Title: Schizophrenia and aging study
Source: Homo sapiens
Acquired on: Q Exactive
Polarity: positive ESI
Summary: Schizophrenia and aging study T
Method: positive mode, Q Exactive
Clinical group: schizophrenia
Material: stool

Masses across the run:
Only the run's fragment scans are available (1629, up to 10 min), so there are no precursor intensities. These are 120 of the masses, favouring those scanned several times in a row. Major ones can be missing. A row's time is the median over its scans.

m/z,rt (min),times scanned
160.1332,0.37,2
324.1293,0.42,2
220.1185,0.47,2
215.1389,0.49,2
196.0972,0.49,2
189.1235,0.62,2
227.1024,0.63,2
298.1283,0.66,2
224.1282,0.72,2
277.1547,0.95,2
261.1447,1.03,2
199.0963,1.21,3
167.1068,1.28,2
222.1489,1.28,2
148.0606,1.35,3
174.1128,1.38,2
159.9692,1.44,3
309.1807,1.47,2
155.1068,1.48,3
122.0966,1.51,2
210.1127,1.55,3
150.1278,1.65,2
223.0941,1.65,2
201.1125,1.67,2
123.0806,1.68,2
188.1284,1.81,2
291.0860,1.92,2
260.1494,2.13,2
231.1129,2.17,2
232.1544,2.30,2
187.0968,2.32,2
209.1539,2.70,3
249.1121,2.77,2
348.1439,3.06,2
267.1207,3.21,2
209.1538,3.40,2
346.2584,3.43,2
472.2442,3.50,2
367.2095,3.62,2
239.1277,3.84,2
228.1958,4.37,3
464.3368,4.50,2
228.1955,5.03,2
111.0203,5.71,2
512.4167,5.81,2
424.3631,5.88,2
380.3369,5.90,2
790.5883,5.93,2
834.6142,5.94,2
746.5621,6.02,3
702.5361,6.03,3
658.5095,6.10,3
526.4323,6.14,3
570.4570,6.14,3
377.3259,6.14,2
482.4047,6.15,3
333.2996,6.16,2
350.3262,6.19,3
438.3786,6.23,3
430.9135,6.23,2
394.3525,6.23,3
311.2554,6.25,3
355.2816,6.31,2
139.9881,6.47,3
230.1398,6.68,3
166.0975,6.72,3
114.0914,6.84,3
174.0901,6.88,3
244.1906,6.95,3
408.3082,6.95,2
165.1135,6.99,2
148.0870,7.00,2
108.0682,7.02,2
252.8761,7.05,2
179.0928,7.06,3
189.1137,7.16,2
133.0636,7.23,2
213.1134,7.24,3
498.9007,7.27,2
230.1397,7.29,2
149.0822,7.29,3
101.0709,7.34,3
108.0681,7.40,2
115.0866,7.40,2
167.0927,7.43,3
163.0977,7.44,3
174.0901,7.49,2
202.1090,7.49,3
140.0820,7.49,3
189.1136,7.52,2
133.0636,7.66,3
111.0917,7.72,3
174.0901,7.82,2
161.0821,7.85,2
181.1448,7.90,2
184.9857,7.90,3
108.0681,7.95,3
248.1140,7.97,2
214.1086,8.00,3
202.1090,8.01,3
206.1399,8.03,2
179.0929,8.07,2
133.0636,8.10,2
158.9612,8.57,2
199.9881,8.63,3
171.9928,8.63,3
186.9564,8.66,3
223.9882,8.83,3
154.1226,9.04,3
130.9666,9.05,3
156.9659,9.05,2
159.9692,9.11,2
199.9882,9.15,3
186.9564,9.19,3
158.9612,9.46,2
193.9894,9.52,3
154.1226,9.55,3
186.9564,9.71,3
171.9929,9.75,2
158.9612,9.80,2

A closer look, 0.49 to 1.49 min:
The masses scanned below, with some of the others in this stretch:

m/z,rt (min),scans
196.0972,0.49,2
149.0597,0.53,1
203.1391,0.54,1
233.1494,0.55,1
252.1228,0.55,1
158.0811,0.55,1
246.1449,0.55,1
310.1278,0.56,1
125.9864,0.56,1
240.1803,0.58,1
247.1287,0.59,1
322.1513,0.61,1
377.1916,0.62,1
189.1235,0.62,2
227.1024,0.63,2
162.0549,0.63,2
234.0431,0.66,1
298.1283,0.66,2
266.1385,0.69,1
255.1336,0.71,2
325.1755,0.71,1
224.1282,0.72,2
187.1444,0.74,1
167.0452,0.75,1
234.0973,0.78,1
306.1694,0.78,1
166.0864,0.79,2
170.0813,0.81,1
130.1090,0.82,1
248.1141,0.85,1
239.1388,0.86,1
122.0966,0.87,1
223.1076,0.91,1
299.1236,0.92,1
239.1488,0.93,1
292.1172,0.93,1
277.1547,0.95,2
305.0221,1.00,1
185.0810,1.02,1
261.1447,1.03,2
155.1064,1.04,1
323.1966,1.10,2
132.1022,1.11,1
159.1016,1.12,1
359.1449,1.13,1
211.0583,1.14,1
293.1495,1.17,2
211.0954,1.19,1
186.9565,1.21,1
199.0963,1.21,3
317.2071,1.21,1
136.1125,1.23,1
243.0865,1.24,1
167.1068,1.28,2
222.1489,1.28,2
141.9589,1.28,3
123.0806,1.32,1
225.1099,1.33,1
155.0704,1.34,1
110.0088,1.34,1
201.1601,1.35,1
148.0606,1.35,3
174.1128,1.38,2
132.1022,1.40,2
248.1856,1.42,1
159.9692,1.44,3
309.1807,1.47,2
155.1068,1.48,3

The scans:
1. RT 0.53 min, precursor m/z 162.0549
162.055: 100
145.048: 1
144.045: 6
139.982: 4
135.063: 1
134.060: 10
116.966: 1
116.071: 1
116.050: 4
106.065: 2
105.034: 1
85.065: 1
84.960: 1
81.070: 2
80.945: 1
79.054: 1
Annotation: Likely formula C9H7NO2 ([M+H]+, ion C9H8NO2+).
Ranked candidates for C9H7NO2 [M+H]+:
- 2,4-Quinolinediol, Oc1cc(O)c2ccccc2n1 (13%)
- 2,3-dihydroisoquinoline-1,4-dione, O=C1CNC(=O)c2ccccc21 (4%)
- quinoline-2,6-diol, Oc1ccc2nc(O)ccc2c1 (3%)
- 1,2-dihydroisoquinoline-3,4-dione, O=C1NCc2ccccc2C1=O (3%)
- something else (77%)
Assigned peaks:
- m/z 79.054 C6H7+ (C3HNO2 lost)
- m/z 105.034 C7H5O+ (C2H3NO lost)
- m/z 106.065 C7H8N+ (C2O2 lost)
- m/z 116.050 C8H6N+ (CH2O2 lost)
- m/z 134.060 C8H8NO+ (CO lost)
- m/z 144.045 C9H6NO+ (H2O lost)
- m/z 162.055 C9H8NO2+ precursor

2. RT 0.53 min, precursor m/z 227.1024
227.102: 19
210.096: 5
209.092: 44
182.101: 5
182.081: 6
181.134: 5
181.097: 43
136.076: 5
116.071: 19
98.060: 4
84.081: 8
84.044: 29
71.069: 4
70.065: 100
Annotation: The ion is C10H15N2O4+. Likely class: Carboxylic acids and derivatives.
Assigned peaks:
- m/z 70.065 C4H8N+ (C6H7NO4 lost)
- m/z 84.044 C4H6NO+ (C6H9NO3 lost)
- m/z 84.081 C5H10N+ (C5H5NO4 lost)
- m/z 98.060 C5H8NO+ (C5H7NO3 lost)
- m/z 116.071 C5H10NO2+ (C5H5NO2 lost)
- m/z 136.076 C8H10NO+ (C2H5NO3 lost)
- m/z 181.097 C9H13N2O2+ (CH2O2 lost)
- m/z 182.081 C9H12NO3+ (CH3NO lost)
- m/z 209.092 C10H13N2O3+ (H2O lost)
- m/z 227.102 C10H15N2O4+ precursor

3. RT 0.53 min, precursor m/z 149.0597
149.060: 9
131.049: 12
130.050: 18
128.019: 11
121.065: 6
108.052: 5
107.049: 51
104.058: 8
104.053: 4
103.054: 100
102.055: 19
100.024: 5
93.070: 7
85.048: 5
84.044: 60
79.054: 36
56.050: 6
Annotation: Likely formula C9H8O2 ([M+H]+, ion C9H9O2+).
Assigned peaks:
- m/z 79.054 C6H7+ (C3H2O2 lost)
- m/z 93.070 C7H9+ (C2O2 lost)
- m/z 103.054 C8H7+ (CH2O2 lost)
- m/z 107.049 C7H7O+ (C2H2O lost)
- m/z 121.065 C8H9O+ (CO lost)
- m/z 131.049 C9H7O+ (H2O lost)
- m/z 149.060 C9H9O2+ precursor

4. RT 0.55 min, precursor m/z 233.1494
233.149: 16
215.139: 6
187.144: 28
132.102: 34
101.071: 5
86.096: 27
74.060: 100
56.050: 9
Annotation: Likely formula C10H20N2O4 ([M+H]+, ion C10H21N2O4+). Likely class: Carboxylic acids and derivatives.
Assigned peaks:
- m/z 56.050 C3H6N+ (C7H15NO4 lost)
- m/z 74.060 C3H8NO+ (C7H13NO3 lost)
- m/z 86.096 C5H12N+ (C5H9NO4 lost)
- m/z 101.071 C4H9N2O+ (C6H12O3 lost)
- m/z 132.102 C6H14NO2+ (C4H7NO2 lost)
- m/z 187.144 C9H19N2O2+ (CH2O2 lost)
- m/z 215.139 C10H19N2O3+ (H2O lost)
- m/z 233.149 C10H21N2O4+ precursor

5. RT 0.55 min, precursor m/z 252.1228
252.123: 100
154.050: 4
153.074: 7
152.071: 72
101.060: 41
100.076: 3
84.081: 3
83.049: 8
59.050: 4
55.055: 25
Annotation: The ion is C13H18NO4+.
Assigned peaks:
- m/z 55.055 C4H7+ (C9H11NO4 lost)
- m/z 59.050 C3H7O+ (C10H11NO3 lost)
- m/z 83.049 C5H7O+ (C8H11NO3 lost)
- m/z 84.081 C5H10N+ (C8H8O4 lost)
- m/z 100.076 C5H10NO+ (C8H8O3 lost)
- m/z 101.060 C5H9O2+ (C8H9NO2 lost)
- m/z 152.071 C8H10NO2+ (C5H8O2 lost)
- m/z 154.050 C7H8NO3+ (C6H10O lost)
- m/z 252.123 C13H18NO4+ precursor

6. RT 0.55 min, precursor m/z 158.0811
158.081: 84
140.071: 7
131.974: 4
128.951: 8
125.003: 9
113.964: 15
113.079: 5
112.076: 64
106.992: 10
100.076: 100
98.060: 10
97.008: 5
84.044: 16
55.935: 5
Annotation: Likely formula C7H11NO3 ([M+H]+, ion C7H12NO3+).
Ranked candidates for C7H11NO3 [M+H]+:
- N-acetylproline, CC(=O)N1CCCC1C(=O)O (14%)
- something else (86%)
Assigned peaks:
- m/z 84.044 C4H6NO+ (C3H6O2 lost)
- m/z 98.060 C5H8NO+ (C2H4O2 lost)
- m/z 100.076 C5H10NO+ (C2H2O2 lost)
- m/z 112.076 C6H10NO+ (CH2O2 lost)
- m/z 140.071 C7H10NO2+ (H2O lost)
- m/z 158.081 C7H12NO3+ precursor

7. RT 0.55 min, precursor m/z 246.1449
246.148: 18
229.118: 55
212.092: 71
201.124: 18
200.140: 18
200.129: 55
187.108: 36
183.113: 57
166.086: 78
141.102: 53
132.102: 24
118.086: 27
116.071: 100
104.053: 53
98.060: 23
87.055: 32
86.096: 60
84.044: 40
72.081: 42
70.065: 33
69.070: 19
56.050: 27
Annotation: Likely formula C10H19N3O4 ([M+H]+, ion C10H20N3O4+). Likely class: Carboxylic acids and derivatives. This scan alone may not settle the call.
Assigned peaks:
- m/z 56.050 C3H6N+ (C7H14N2O4 lost)
- m/z 69.070 C5H9+ (C5H11N3O4 lost)
- m/z 70.065 C4H8N+ (C6H12N2O4 lost)
- m/z 72.081 C4H10N+ (C6H10N2O4 lost)
- m/z 84.044 C4H6NO+ (C6H14N2O3 lost)
- m/z 86.096 C5H12N+ (C5H8N2O4 lost)
- m/z 87.055 C3H7N2O+ (C7H13NO3 lost)
- m/z 98.060 C5H8NO+ (C5H12N2O3 lost)
- m/z 116.071 C5H10NO2+ (C5H10N2O2 lost)
- m/z 118.086 C5H12NO2+ (C5H8N2O2 lost)
- m/z 132.102 C6H14NO2+ (C4H6N2O2 lost)
- m/z 141.102 C7H13N2O+ (C3H7NO3 lost)
- m/z 166.086 C9H12NO2+
- m/z 183.113 C9H15N2O2+ (CH5NO2 lost)
- m/z 187.108 C8H15N2O3+ (C2H5NO lost)
- m/z 200.140 C9H18N3O2+ (CH2O2 lost)
- m/z 201.124 C9H17N2O3+ (CH3NO lost)
- m/z 229.118 C10H17N2O4+ (NH3 lost)

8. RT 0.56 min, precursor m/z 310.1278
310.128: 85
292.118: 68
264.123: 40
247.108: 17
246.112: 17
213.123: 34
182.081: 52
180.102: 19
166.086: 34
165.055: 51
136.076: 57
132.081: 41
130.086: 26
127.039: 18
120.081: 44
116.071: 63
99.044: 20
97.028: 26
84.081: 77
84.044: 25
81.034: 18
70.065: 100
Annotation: Ion formula probably C15H20NO6+.
Assigned peaks:
- m/z 70.065 C4H8N+
- m/z 81.034 C5H5O+
- m/z 84.044 C4H6NO+
- m/z 84.081 C5H10N+
- m/z 97.028 C5H5O2+
- m/z 99.044 C5H7O2+
- m/z 116.071 C5H10NO2+ (C10H10O4 lost)
- m/z 120.081 C8H10N+ (C7H10O6 lost)
- m/z 127.039 C6H7O3+ (C9H13NO3 lost)
- m/z 130.086 C6H12NO2+ (C9H8O4 lost)
- m/z 132.081 C9H10N+ (C6H10O6 lost)
- m/z 136.076 C8H10NO+ (C7H10O5 lost)
- m/z 165.055 C9H9O3+ (C6H11NO3 lost)
- m/z 166.086 C9H12NO2+ (C6H8O4 lost)
- m/z 180.102 C10H14NO2+ (C5H6O4 lost)
- m/z 182.081 C9H12NO3+ (C6H8O3 lost)
- m/z 246.112 C14H16NO3+ (CH2O2 + H2O lost)
- m/z 264.123 C14H18NO4+ (CH2O2 lost)
- m/z 292.118 C15H18NO5+ (H2O lost)
- m/z 310.128 C15H20NO6+ precursor

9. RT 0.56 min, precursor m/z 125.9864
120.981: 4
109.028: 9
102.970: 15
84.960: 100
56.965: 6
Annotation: Likely calcium adduct ion: CaC3H4NO2+.

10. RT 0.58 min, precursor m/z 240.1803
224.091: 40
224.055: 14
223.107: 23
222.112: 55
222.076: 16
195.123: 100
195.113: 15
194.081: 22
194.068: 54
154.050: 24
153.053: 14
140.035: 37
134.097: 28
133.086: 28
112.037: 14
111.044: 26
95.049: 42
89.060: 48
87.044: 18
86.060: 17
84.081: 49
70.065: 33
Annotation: The ion is C10H26NO5+. This scan alone may not settle the call.

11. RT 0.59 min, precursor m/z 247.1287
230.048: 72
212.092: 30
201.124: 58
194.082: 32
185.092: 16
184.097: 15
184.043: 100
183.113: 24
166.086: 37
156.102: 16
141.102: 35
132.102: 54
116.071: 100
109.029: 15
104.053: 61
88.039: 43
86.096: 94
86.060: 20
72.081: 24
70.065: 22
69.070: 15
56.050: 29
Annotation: Likely formula C10H18N2O5 ([M+H]+, ion C10H19N2O5+). Likely class: Carboxylic acids and derivatives.
Ranked candidates for C10H18N2O5 [M+H]+:
- Asp-Ile, CCC(C)C(NC(=O)C(N)CC(=O)O)C(=O)O (17%)
- aspartylleucine, CC(C)CC(NC(=O)C(N)CC(=O)O)C(=O)O (7%)
- something else (76%)
Assigned peaks:
- m/z 56.050 C3H6N+ (C7H13NO5 lost)
- m/z 69.070 C5H9+ (C5H10N2O5 lost)
- m/z 70.065 C4H8N+ (C6H11NO5 lost)
- m/z 72.081 C4H10N+ (C6H9NO5 lost)
- m/z 86.060 C4H8NO+ (C6H11NO4 lost)
- m/z 86.096 C5H12N+ (C5H7NO5 lost)
- m/z 88.039 C3H6NO2+ (C7H13NO3 lost)
- m/z 109.029 C6H5O2+
- m/z 116.071 C5H10NO2+ (C5H9NO3 lost)
- m/z 132.102 C6H14NO2+ (C4H5NO3 lost)
- m/z 141.102 C7H13N2O+ (C3H6O4 lost)
- m/z 156.102 C8H14NO2+ (C2H5NO3 lost)
- m/z 166.086 C9H12NO2+
- m/z 183.113 C9H15N2O2+ (CH2O2 + H2O lost)
- m/z 184.097 C9H14NO3+ (CH5NO2 lost)
- m/z 185.092 C8H13N2O3+ (C2H6O2 lost)
- m/z 194.082 C10H12NO3+ (2 H2O + NH3 lost)
- m/z 201.124 C9H17N2O3+ (CH2O2 lost)
- m/z 212.092 C10H14NO4+ (H2O + NH3 lost)

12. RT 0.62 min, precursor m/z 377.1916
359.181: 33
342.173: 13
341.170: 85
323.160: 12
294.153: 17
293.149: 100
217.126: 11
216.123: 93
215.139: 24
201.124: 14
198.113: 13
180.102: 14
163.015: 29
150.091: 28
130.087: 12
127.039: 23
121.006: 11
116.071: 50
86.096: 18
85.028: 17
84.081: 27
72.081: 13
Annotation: Likely formula C16H28N2O8 ([M+H]+, ion C16H29N2O8+). Likely class: Carboxylic acids and derivatives.
Ranked candidates for C16H28N2O8 [M+H]+:
- CC(C)C(NCC(=O)C(O)C(O)C(O)CO)C(=O)N1CCCC1C(=O)O (in silico) (9%)
- CC(C)C(NCC1(O)OC(CO)C(O)C1O)C(=O)N1CCCC1C(=O)O (in silico) (5%)
- something else (86%)
Assigned peaks:
- m/z 72.081 C4H10N+
- m/z 84.081 C5H10N+
- m/z 85.028 C4H5O2+
- m/z 86.096 C5H12N+
- m/z 116.071 C5H10NO2+
- m/z 127.039 C6H7O3+
- m/z 130.087 C6H12NO2+
- m/z 150.091 C9H12NO+
- m/z 180.102 C10H14NO2+ (C6H15NO6 lost)
- m/z 198.113 C10H16NO3+ (C6H13NO5 lost)
- m/z 201.124 C9H17N2O3+ (C7H12O5 lost)
- m/z 215.139 C10H19N2O3+ (C6H10O5 lost)
- m/z 216.123 C10H18NO4+ (C6H11NO4 lost)
- m/z 293.149 C15H21N2O4+
- m/z 323.160 C16H23N2O5+ (3 H2O lost)
- m/z 341.170 C16H25N2O6+ (2 H2O lost)
- m/z 359.181 C16H27N2O7+ (H2O lost)

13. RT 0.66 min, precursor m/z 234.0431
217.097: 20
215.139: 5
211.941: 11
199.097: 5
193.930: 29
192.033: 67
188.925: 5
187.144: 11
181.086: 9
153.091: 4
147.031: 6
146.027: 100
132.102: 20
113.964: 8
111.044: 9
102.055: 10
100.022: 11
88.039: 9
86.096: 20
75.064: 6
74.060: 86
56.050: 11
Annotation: Likely formula C8H11NO5S ([M+H]+, ion C8H12NO5S+).
Ranked candidates for C8H11NO5S [M+H]+:
- 3-acetyl-2-methyl-1,3-thiazolidine-2,4-dicarboxylic acid, CC(=O)N1C(C(=O)O)CSC1(C)C(=O)O (43%)
- 3-acetylsulfanyl-2-(2-oxopropanoylamino)propanoic acid, CC(=O)SCC(NC(=O)C(C)=O)C(=O)O (4%)
- something else (53%)
Assigned peaks:
- m/z 56.050 C3H6N+ (C5H6O5S lost)
- m/z 74.060 C3H8NO+ (C5H4O4S lost)
- m/z 86.096 C5H12N+ (C3O5S lost)
- m/z 88.039 C3H6NO2+ (C5H6O3S lost)
- m/z 100.022 C4H6NS+ (C4H6O5 lost)
- m/z 102.055 C4H8NO2+ (C4H4O3S lost)
- m/z 111.044 C6H7O2+ (C2H5NO3S lost)
- m/z 113.964 C3NO2S+ (C5H12O3 lost)
- m/z 146.027 C5H8NO2S+ (C3H4O3 lost)
- m/z 192.033 C6H10NO4S+ (C2H2O lost)

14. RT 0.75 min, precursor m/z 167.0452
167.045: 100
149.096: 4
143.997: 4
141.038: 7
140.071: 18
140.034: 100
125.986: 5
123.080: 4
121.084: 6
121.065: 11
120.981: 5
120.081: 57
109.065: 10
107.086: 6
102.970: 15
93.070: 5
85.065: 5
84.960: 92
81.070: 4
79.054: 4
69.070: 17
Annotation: Likely formula C7H6N2O3 ([M+H]+, ion C7H7N2O3+).

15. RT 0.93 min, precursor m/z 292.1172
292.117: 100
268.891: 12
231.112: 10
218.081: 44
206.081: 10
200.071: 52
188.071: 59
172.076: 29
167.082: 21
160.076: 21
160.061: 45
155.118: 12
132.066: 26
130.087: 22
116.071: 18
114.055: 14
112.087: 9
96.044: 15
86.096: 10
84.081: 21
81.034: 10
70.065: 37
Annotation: Ion formula probably C15H18NO5+. This spectrum alone may not be enough to confirm it.
Assigned peaks:
- m/z 70.065 C4H8N+
- m/z 81.034 C5H5O+
- m/z 84.081 C5H10N+
- m/z 86.096 C5H12N+
- m/z 96.044 C5H6NO+ (C10H12O4 lost)
- m/z 114.055 C5H8NO2+ (C10H10O3 lost)
- m/z 116.071 C5H10NO2+ (C10H8O3 lost)
- m/z 130.087 C6H12NO2+ (C9H6O3 lost)
- m/z 132.066 C5H10NO3+ (C10H8O2 lost)
- m/z 160.061 C6H10NO4+ (C9H8O lost)
- m/z 160.076 C10H10NO+ (C5H8O4 lost)
- m/z 172.076 C11H10NO+ (C4H8O4 lost)
- m/z 188.071 C11H10NO2+ (C4H8O3 lost)
- m/z 200.071 C12H10NO2+ (C3H8O3 lost)
- m/z 206.081 C11H12NO3+ (C4H6O2 lost)
- m/z 218.081 C12H12NO3+ (C3H6O2 lost)
- m/z 292.117 C15H18NO5+ precursor

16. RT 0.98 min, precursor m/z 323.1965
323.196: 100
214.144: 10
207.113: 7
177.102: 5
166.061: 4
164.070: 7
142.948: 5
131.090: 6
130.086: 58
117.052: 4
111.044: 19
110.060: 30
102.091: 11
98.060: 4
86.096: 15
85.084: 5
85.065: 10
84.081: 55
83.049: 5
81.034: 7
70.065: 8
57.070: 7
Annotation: Ion formula probably C17H27N2O4+.
Assigned peaks:
- m/z 57.070 C4H9+
- m/z 70.065 C4H8N+
- m/z 81.034 C5H5O+
- m/z 83.049 C5H7O+
- m/z 84.081 C5H10N+
- m/z 85.065 C5H9O+
- m/z 86.096 C5H12N+
- m/z 98.060 C5H8NO+
- m/z 102.091 C5H12NO+
- m/z 110.060 C6H8NO+
- m/z 111.044 C6H7O2+
- m/z 130.086 C6H12NO2+ (C11H15NO2 lost)
- m/z 164.070 C9H10NO2+ (C8H17NO2 lost)
- m/z 177.102 C10H13N2O+ (C7H14O3 lost)
- m/z 207.113 C11H15N2O2+ (C6H12O2 lost)
- m/z 214.144 C11H20NO3+ (C6H7NO lost)
- m/z 323.196 C17H27N2O4+ precursor

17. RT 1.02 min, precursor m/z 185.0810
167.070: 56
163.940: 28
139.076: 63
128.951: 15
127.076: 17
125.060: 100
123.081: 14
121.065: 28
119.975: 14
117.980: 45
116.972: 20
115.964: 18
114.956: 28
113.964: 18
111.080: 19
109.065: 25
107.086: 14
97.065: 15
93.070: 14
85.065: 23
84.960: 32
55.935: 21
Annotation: Likely formula C9H12O4 ([M+H]+, ion C9H13O4+).
Assigned peaks:
- m/z 85.065 C5H9O+ (C4H4O3 lost)
- m/z 93.070 C7H9+ (C2H4O4 lost)
- m/z 97.065 C6H9O+ (C3H4O3 lost)
- m/z 107.086 C8H11+ (CH2O4 lost)
- m/z 109.065 C7H9O+ (C2H4O3 lost)
- m/z 111.080 C7H11O+ (C2H2O3 lost)
- m/z 121.065 C8H9O+ (CH2O2 + H2O lost)
- m/z 123.081 C8H11O+ (CH2O3 lost)
- m/z 125.060 C7H9O2+ (C2H4O2 lost)
- m/z 127.076 C7H11O2+ (C2H2O2 lost)
- m/z 139.076 C8H11O2+ (CH2O2 lost)
- m/z 167.070 C9H11O3+ (H2O lost)

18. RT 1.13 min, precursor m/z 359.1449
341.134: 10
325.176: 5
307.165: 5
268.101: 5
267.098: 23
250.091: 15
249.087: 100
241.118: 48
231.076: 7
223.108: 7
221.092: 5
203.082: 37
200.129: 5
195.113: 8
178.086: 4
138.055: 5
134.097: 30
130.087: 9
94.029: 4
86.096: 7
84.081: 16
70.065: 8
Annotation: Likely formula C15H22N2O8 ([M+H]+, ion C15H23N2O8+).
Assigned peaks:
- m/z 70.065 C4H8N+
- m/z 84.081 C5H10N+
- m/z 86.096 C5H12N+
- m/z 94.029 C5H4NO+
- m/z 130.087 C6H12NO2+
- m/z 134.097 C9H12N+
- m/z 138.055 C7H8NO2+
- m/z 178.086 C10H12NO2+ (C5H11NO6 lost)
- m/z 195.113 C10H15N2O2+ (C5H8O6 lost)
- m/z 200.129 C10H18NO3+ (C5H5NO5 lost)
- m/z 221.092 C11H13N2O3+ (C4H10O5 lost)
- m/z 223.108 C11H15N2O3+ (C4H8O5 lost)
- m/z 231.076 C12H11N2O3+
- m/z 241.118 C11H17N2O4+ (C4H6O4 lost)
- m/z 249.087 C12H13N2O4+
- m/z 267.098 C12H15N2O5+ (C3H8O3 lost)
- m/z 341.134 C15H21N2O7+ (H2O lost)

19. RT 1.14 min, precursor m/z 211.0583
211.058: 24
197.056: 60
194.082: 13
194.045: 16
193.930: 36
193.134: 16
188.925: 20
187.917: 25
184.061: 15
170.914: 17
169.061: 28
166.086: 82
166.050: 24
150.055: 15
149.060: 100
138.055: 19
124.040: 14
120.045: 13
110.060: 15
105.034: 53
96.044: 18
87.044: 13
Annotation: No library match. No confident formula. Fragments with one fitting formula: 169.061 C7H9N2O3+, 138.055 C7H8NO2+, 87.044 C4H7O2+.

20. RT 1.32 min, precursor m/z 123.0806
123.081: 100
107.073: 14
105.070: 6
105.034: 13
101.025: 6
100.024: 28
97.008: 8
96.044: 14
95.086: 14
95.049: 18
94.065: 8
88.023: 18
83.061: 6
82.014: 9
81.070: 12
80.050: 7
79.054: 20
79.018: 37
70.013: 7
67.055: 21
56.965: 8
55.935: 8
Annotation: Likely formula C8H10O ([M+H]+, ion C8H11O+).

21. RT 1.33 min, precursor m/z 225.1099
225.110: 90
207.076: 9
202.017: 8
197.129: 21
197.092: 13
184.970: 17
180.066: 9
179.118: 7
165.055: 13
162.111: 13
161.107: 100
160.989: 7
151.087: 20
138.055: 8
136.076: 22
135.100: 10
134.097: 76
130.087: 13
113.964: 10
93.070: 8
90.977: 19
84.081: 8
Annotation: Ion formula probably C10H18NaO4+. This scan alone may not settle the call. Some main peaks are unassigned, so the spectrum may be mixed.

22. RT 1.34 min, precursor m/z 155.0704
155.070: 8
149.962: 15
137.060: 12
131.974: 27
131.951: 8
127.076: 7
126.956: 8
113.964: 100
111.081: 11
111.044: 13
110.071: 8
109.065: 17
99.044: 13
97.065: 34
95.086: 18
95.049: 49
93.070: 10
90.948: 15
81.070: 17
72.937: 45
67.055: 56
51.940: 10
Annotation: The ion is C8H11O3+.
Assigned peaks:
- m/z 67.055 C5H7+ (C3H4O3 lost)
- m/z 81.070 C6H9+ (C2H2O3 lost)
- m/z 93.070 C7H9+ (CH2O3 lost)
- m/z 95.049 C6H7O+ (C2H4O2 lost)
- m/z 97.065 C6H9O+ (C2H2O2 lost)
- m/z 99.044 C5H7O2+ (C3H4O lost)
- m/z 109.065 C7H9O+ (CH2O2 lost)
- m/z 111.044 C6H7O2+ (C2H4O lost)
- m/z 111.081 C7H11O+ (CO2 lost)
- m/z 127.076 C7H11O2+ (CO lost)
- m/z 137.060 C8H9O2+ (H2O lost)
- m/z 155.070 C8H11O3+ precursor

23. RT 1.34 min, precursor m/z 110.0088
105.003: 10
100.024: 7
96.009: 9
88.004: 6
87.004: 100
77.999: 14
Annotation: Likely magnesium adduct ion: MgC3H4NO2+.

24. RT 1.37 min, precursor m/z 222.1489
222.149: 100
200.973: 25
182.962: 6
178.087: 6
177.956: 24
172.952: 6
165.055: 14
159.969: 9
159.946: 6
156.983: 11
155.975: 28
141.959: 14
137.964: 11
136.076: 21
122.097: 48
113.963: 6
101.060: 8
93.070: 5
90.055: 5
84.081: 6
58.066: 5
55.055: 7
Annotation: The ion is C13H20NO2+.

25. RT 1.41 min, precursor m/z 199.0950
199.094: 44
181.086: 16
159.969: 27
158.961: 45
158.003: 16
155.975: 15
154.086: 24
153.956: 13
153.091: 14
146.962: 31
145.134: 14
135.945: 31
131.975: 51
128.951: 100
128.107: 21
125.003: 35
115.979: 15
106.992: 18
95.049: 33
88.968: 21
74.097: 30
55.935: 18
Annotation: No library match. No confident formula. Fragments with one fitting formula: 154.086 C8H12NO2+, 95.049 C6H7O+.

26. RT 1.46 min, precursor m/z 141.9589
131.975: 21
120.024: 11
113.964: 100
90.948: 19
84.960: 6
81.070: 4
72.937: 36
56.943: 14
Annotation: Likely inorganic or metal-containing ion.

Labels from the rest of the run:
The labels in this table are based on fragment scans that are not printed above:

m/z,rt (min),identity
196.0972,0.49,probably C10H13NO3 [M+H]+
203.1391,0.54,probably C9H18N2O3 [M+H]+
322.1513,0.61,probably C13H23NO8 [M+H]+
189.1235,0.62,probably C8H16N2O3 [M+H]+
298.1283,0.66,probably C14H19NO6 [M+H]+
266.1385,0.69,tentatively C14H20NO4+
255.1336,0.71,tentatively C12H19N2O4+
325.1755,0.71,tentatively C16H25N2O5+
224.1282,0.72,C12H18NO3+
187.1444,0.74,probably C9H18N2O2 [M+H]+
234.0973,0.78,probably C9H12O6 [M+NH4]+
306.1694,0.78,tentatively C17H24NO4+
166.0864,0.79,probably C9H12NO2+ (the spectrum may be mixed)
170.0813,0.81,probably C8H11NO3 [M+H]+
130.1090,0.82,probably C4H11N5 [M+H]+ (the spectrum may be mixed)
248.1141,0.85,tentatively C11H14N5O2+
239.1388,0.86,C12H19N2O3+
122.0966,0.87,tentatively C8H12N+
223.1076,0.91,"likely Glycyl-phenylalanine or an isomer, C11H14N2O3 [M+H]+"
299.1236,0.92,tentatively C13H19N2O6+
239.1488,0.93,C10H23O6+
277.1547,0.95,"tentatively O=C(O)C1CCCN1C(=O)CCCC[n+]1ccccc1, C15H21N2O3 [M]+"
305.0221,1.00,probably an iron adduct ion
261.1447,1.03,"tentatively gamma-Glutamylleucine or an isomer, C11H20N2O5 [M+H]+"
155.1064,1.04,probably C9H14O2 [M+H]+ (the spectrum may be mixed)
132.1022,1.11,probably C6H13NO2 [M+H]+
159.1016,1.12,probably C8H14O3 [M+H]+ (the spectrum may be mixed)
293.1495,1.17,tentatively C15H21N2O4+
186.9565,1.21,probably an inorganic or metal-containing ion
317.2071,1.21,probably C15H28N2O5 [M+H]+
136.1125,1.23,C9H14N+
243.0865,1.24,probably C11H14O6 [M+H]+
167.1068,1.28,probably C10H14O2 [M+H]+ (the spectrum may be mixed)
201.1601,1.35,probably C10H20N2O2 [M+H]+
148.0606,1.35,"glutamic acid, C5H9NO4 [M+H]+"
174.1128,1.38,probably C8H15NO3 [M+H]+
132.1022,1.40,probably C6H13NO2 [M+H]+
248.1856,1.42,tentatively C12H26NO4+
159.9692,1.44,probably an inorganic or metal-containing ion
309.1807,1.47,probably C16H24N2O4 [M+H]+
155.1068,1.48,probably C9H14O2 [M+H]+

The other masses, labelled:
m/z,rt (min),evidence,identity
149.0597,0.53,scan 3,probably C9H8O2 [M+H]+
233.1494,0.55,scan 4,probably C10H20N2O4 [M+H]+
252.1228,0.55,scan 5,C13H18NO4+
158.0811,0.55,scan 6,probably C7H11NO3 [M+H]+
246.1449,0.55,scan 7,probably C10H19N3O4 [M+H]+
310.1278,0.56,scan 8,tentatively C15H20NO6+
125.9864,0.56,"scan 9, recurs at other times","probably a calcium adduct ion (perhaps background, or a peak's tail)"
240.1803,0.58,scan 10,probably C10H26NO5+
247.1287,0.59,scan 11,probably C10H18N2O5 [M+H]+
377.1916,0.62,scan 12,probably C16H28N2O8 [M+H]+
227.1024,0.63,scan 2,C10H15N2O4+
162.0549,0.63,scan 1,probably C9H7NO2 [M+H]+
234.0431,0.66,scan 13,probably C8H11NO5S [M+H]+
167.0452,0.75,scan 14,probably C7H6N2O3 [M+H]+
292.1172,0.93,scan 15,tentatively C15H18NO5+
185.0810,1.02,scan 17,probably C9H12O4 [M+H]+
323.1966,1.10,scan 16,tentatively C17H27N2O4+
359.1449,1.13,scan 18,probably C15H22N2O8 [M+H]+
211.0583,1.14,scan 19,unlabelled
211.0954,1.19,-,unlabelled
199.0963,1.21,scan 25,unlabelled
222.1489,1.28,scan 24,probably C13H20NO2+
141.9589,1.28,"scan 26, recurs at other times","probably an inorganic or metal-containing ion (perhaps background, or a peak's tail)"
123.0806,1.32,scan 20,probably C8H10O [M+H]+
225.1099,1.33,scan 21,tentatively C10H18NaO4+ (the spectrum may be mixed)
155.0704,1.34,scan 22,C8H11O3+
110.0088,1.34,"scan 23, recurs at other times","probably a magnesium adduct ion (perhaps background, or a peak's tail)"